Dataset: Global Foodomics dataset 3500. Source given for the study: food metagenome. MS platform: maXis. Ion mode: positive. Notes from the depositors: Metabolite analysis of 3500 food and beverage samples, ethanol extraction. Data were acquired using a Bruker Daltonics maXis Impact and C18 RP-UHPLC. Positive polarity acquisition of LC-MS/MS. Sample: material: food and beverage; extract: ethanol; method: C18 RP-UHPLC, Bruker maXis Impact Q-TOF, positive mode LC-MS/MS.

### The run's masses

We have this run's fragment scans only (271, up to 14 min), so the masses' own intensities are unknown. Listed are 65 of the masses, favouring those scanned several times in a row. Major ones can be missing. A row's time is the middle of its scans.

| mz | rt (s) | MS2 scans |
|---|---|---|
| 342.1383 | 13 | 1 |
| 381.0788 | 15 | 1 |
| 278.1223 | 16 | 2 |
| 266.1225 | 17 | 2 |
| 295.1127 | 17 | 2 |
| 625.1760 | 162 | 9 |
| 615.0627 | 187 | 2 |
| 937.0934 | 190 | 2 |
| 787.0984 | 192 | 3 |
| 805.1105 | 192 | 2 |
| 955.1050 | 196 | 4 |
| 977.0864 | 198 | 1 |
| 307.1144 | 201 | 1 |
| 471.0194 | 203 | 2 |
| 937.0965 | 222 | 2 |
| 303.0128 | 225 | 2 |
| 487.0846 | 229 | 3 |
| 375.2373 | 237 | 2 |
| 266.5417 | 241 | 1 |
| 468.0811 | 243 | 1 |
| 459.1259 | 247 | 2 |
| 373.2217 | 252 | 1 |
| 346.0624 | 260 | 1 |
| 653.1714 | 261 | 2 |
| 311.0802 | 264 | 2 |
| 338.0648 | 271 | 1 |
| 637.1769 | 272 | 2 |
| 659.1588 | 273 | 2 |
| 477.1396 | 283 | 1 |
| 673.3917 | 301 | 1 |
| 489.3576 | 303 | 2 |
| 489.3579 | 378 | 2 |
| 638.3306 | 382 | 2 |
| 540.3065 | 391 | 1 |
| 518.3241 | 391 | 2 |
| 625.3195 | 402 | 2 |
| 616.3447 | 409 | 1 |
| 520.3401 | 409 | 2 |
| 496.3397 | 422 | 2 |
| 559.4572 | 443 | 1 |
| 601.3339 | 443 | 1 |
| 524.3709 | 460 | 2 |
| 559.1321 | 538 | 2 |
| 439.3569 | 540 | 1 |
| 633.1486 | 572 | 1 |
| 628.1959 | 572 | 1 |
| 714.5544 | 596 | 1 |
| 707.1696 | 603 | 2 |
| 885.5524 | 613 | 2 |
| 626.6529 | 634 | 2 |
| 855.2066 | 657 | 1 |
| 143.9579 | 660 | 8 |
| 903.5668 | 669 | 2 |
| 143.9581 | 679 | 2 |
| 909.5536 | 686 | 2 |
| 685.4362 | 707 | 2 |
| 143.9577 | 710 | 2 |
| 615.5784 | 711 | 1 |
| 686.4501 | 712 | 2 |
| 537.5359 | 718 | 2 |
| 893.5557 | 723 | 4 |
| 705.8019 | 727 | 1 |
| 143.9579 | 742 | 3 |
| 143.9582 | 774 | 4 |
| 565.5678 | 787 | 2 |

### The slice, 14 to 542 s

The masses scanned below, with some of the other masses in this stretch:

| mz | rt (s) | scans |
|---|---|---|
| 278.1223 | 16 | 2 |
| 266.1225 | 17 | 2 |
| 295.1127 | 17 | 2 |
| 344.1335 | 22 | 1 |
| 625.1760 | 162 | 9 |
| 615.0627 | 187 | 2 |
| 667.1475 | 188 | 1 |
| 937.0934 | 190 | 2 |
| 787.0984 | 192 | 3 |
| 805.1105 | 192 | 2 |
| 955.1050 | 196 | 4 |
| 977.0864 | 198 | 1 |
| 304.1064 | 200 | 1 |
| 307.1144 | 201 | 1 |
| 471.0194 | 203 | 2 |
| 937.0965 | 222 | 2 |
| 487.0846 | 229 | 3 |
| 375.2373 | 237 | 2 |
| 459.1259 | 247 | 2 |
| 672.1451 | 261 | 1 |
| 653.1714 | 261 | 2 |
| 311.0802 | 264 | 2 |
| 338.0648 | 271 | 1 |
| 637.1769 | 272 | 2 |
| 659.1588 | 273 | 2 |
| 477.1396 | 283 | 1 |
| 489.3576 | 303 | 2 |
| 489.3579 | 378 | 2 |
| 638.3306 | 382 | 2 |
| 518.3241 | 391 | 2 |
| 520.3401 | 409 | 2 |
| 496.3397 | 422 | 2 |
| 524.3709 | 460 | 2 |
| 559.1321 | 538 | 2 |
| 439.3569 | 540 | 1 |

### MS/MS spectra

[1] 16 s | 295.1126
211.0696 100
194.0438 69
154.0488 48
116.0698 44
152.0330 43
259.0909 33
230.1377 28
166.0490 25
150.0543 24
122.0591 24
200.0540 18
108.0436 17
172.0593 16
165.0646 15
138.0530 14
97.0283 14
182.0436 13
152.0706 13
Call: Ion C10H19N2O8+, likely [M+H]+ of C10H18N2O8; structure open. Confidence 0.99.
Assigned peaks:
  m/z 97.0283 C5H5O2+
  m/z 108.0436 C6H6NO+
  m/z 116.0698 C5H10NO2+
  m/z 122.0591 C7H8NO+
  m/z 138.0530 C7H8NO2+
  m/z 150.0543 C8H8NO2+
  m/z 152.0330 C7H6NO3+
  m/z 152.0706 C8H10NO2+
  m/z 154.0488 C7H8NO3+
  m/z 165.0646 C8H9N2O2+
  m/z 166.0490 C8H8NO3+
  m/z 172.0593 C7H10NO4+
  m/z 182.0436 C8H8NO4+
  m/z 194.0438 C9H8NO4+
  m/z 200.0540 C8H10NO5+
  m/z 211.0696 C9H11N2O4+
  m/z 259.0909 C10H15N2O6+
Candidates for C10H18N2O8 [M+H]+, with the chance of each:
  NC(=O)CC(NC(C=O)C(O)C(O)C(O)CO)C(=O)O (in silico): 15%
  Fructose-asparagine, NC(=O)CC(NCC(=O)C(O)C(O)C(O)CO)C(=O)O: 12%
  NC(=O)CC(NCC1(O)OCC(O)C(O)C1O)C(=O)O: 5%
  not listed: 68%

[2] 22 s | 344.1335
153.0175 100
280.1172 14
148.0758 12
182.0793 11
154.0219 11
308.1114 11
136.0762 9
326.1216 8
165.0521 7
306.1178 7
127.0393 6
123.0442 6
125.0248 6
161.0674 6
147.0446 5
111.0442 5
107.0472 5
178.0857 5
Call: Tentative composition C15H22NO8+. Confidence 0.77.
Assigned peaks:
  m/z 107.0472 C7H7O+
  m/z 111.0442 C6H7O2+
  m/z 123.0442 C7H7O2+
  m/z 127.0393 C6H7O3+
  m/z 136.0762 C8H10NO+
  m/z 147.0446 C9H7O2+
  m/z 148.0758 C9H10NO+
  m/z 153.0175 C7H5O4+
  m/z 178.0857 C10H12NO2+
  m/z 182.0793 C9H12NO3+
  m/z 280.1172 C14H18NO5+
  m/z 306.1178 C12H20NO8+
  m/z 308.1114 C15H18NO6+
  m/z 326.1216 C15H20NO7+

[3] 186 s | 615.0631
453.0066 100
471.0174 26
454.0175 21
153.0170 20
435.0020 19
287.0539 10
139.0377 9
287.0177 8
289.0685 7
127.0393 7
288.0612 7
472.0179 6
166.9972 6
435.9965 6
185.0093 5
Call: Tentative composition C27H19O17+. Confidence 0.74.
Assigned peaks:
  m/z 127.0393 C6H7O3+
  m/z 139.0377 C7H7O3+
  m/z 153.0170 C7H5O4+
  m/z 287.0539 C15H11O6+
  m/z 289.0685 C15H13O6+
  m/z 435.0020 C14H11O16+
  m/z 471.0174 C21H11O13+

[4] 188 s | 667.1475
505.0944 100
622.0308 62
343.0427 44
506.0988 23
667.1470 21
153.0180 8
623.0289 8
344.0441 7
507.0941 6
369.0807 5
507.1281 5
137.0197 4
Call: Mass differences fit C6H10O5 to 505.0944, C12H20O10 to 343.0427.

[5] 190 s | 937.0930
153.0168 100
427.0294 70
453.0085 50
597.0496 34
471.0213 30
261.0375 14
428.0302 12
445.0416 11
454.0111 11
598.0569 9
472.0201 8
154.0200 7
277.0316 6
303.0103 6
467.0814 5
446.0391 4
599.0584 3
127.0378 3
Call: Ion C41H29O26+, likely [M+H]+ of C41H28O26; structure open. Confidence 0.81.
Assigned peaks:
  m/z 153.0168 C7H5O4+
  m/z 261.0375 C13H9O6+
  m/z 277.0316 C13H9O7+
  m/z 471.0213 C14H15O18+
Candidates for C41H28O26 [M+H]+, with the chance of each:
  O=C(OC1C(O)OC2COC(=O)c3cc4c(c(O)c3-c3c(cc(O)c(O)c3O)C(=O)OC2C1OC(=O)c1cc(O)c(O)c(O)c1)OC(=O)c1cc(O)c(O)c(O)c1O4)c1cc(O)c(O)c(O)c1 (in silico): 11%
  not listed: 89%

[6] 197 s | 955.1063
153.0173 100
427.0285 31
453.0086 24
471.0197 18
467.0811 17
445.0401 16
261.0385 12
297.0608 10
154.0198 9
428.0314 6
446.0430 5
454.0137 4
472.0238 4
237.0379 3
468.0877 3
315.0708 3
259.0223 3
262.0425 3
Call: Tentatively O=C(OC1OC2COC(=O)c3cc(O)c(O)c(O)c3-c3c(cc(Oc4c(C(=O)O)cc(O)c(O)c4O)c(O)c3O)C(=O)OC2C(OC(=O)c2cc(O)c(O)c(O)c2)C1O)c1cc(O)c(O)c(O)c1 or a related isomer (C41H30O27, [M+H]+). Confidence 0.52. Likely class: Tannins.
Assigned peaks:
  m/z 153.0173 C7H5O4+
  m/z 261.0385 C13H9O6+
  m/z 297.0608 C13H13O8+
  m/z 427.0285 C20H11O11+

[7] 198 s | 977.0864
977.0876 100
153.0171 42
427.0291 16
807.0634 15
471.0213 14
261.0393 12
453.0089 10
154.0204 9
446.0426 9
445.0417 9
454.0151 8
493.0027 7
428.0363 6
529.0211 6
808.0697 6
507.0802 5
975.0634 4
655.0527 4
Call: Appears at about the same time as scan 6, and the two masses fit one molecule, C41H30O27, as [M+H]+ there and [M+Na]+ here. The ion is then C41H30NaO27+.
Assigned peaks:
  m/z 153.0171 C7H5O4+
  m/z 261.0393 C13H9O6+
  m/z 977.0876 C41H30NaO27+ (precursor)
Candidates for C41H30O27 [M+Na]+, with the chance of each:
  O=CC(OC(=O)c1cc(O)c(O)c(O)c1)C(OC(=O)c1cc(O)c(O)c(O)c1)C1OC(=O)c2cc(O)c(O)c(O)c2-c2c(cc(Oc3c(C(=O)O)cc(O)c(O)c3O)c(O)c2O)C(=O)OCC1O: 8%
  O=C(OC1C(O)OC2COC(=O)c3cc(Oc4c(C(=O)O)cc(O)c(O)c4O)c(O)c(O)c3-c3c(cc(O)c(O)c3O)C(=O)OC2C1OC(=O)c1cc(O)c(O)c(O)c1)c1cc(O)c(O)c(O)c1: 5%
  O=C(OC1C(O)OC2COC(=O)c3c(Oc4c(C(=O)O)cc(O)c(O)c4O)cc(O)c(O)c3-c3c(cc(O)c(O)c3O)C(=O)OC2C1OC(=O)c1cc(O)c(O)c(O)c1)c1cc(O)c(O)c(O)c1: 5%
  not listed: 82%

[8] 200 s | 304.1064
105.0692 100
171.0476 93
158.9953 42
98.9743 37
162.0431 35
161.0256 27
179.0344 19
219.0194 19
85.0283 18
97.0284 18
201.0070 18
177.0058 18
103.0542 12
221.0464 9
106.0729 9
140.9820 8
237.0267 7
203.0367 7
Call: Reads as calcium adduct ion (CaC11H22NO6+). Confidence 0.52.

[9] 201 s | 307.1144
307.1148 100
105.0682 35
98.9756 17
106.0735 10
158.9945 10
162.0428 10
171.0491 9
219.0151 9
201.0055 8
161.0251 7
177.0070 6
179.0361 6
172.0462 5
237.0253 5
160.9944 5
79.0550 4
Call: Tentative composition C14H20NaO6+. A better scan would help confirm this.

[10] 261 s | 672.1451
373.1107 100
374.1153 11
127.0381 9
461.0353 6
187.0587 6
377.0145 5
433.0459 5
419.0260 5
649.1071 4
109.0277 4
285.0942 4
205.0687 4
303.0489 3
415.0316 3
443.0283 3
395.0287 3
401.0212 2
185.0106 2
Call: Ranked ion formulas (unconfirmed): C27H30NO19+ 0.15.

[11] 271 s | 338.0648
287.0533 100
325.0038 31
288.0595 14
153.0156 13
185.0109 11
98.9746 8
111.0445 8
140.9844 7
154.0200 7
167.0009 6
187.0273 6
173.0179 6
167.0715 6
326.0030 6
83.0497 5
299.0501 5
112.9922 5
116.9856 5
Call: By mass alone: 111.0445 C6H7O2+, 83.0497 C5H7O+.

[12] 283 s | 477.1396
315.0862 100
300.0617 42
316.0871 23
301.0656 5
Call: Likely cirsimarin, COc1cc2oc(-c3ccc(OC4OC(CO)C(O)C(O)C4O)cc3)cc(=O)c2c(O)c1OC or a close isomer (C23H24O11, [M+H]+). Confidence 0.79. Likely class: Flavonoids.
Assigned peaks:
  m/z 315.0862 C17H15O6+

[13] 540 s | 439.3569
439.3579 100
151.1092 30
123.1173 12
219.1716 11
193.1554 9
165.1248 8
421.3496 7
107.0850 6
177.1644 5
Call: Ion formula C30H47O2+; adduct and structure open. A better scan would help confirm this.

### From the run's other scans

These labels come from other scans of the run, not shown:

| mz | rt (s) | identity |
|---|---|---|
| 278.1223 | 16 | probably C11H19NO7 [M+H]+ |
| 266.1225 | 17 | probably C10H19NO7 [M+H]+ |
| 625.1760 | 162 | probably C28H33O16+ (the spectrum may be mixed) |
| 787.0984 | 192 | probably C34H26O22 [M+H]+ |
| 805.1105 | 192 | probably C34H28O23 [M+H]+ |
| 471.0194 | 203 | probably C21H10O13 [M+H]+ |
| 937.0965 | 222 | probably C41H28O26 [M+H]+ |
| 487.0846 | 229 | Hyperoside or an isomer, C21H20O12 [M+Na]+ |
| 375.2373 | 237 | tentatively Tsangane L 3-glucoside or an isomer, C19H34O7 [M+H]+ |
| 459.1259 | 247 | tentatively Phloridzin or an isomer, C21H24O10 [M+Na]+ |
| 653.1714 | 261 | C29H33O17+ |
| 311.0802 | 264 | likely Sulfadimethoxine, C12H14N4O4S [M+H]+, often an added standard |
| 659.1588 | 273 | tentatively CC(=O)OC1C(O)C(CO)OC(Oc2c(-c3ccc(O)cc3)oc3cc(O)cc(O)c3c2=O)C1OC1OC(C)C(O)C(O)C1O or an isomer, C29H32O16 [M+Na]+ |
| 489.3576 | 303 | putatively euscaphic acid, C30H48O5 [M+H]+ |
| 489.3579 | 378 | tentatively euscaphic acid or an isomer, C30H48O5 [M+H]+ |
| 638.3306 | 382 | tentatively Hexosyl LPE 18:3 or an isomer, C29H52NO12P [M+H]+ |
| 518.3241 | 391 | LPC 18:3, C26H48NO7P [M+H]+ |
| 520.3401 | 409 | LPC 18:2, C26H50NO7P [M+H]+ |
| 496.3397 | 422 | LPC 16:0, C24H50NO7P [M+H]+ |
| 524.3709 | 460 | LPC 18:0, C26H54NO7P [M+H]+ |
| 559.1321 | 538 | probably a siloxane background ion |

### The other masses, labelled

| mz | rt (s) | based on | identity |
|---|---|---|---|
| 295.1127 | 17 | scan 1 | probably C10H18N2O8 [M+H]+ |
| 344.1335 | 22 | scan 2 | tentatively C15H22NO8+ |
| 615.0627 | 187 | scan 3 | tentatively C27H19O17+ |
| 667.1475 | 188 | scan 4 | no label |
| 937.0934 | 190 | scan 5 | probably C41H28O26 [M+H]+ |
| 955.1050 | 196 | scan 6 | tentatively O=C(OC1OC2COC(=O)c3cc(O)c(O)c(O)c3-c3c(cc(Oc4c(C(=O)O)cc(O)c(O)c4O)c(O)c3O)C(=O)OC2C(OC(=O)c2cc(O)c(O)c(O)c2)C1O)c1cc(O)c(O)c(O)c1 or an isomer, C41H30O27 [M+H]+ |
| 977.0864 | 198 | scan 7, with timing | probably [M+Na]+ of the molecule that gives 955.1050 (C41H30O27) |
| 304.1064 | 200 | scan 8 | probably a calcium adduct ion |
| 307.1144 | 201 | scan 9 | tentatively C14H20NaO6+ |
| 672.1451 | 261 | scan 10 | no label |
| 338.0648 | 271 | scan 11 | no label |
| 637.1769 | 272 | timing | probably [M+H]+ of the molecule that gives 659.1588 (C29H32O16) |
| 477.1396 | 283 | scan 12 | likely cirsimarin or an isomer, C23H24O11 [M+H]+ |
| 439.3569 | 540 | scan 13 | probably C30H47O2+ |

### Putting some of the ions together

- At 196 s, 2 masses probably come from one molecule, tentatively O=C(OC1OC2COC(=O)c3cc(O)c(O)c(O)c3-c3c(cc(Oc4c(C(=O)O)cc(O)c(O)c4O)c(O)c3O)C(=O)OC2C(OC(=O)c2cc(O)c(O)c(O)c2)C1O)c1cc(O)c(O)c(O)c1 or an isomer (C41H30O27): 955.1050 [M+H]+ and 977.0864 [M+Na]+.
- At 273 s, 2 masses probably come from one molecule, tentatively CC(=O)OC1C(O)C(CO)OC(Oc2c(-c3ccc(O)cc3)oc3cc(O)cc(O)c3c2=O)C1OC1OC(C)C(O)C(O)C1O or an isomer (C29H32O16): 659.1588 [M+Na]+ and 637.1769 [M+H]+.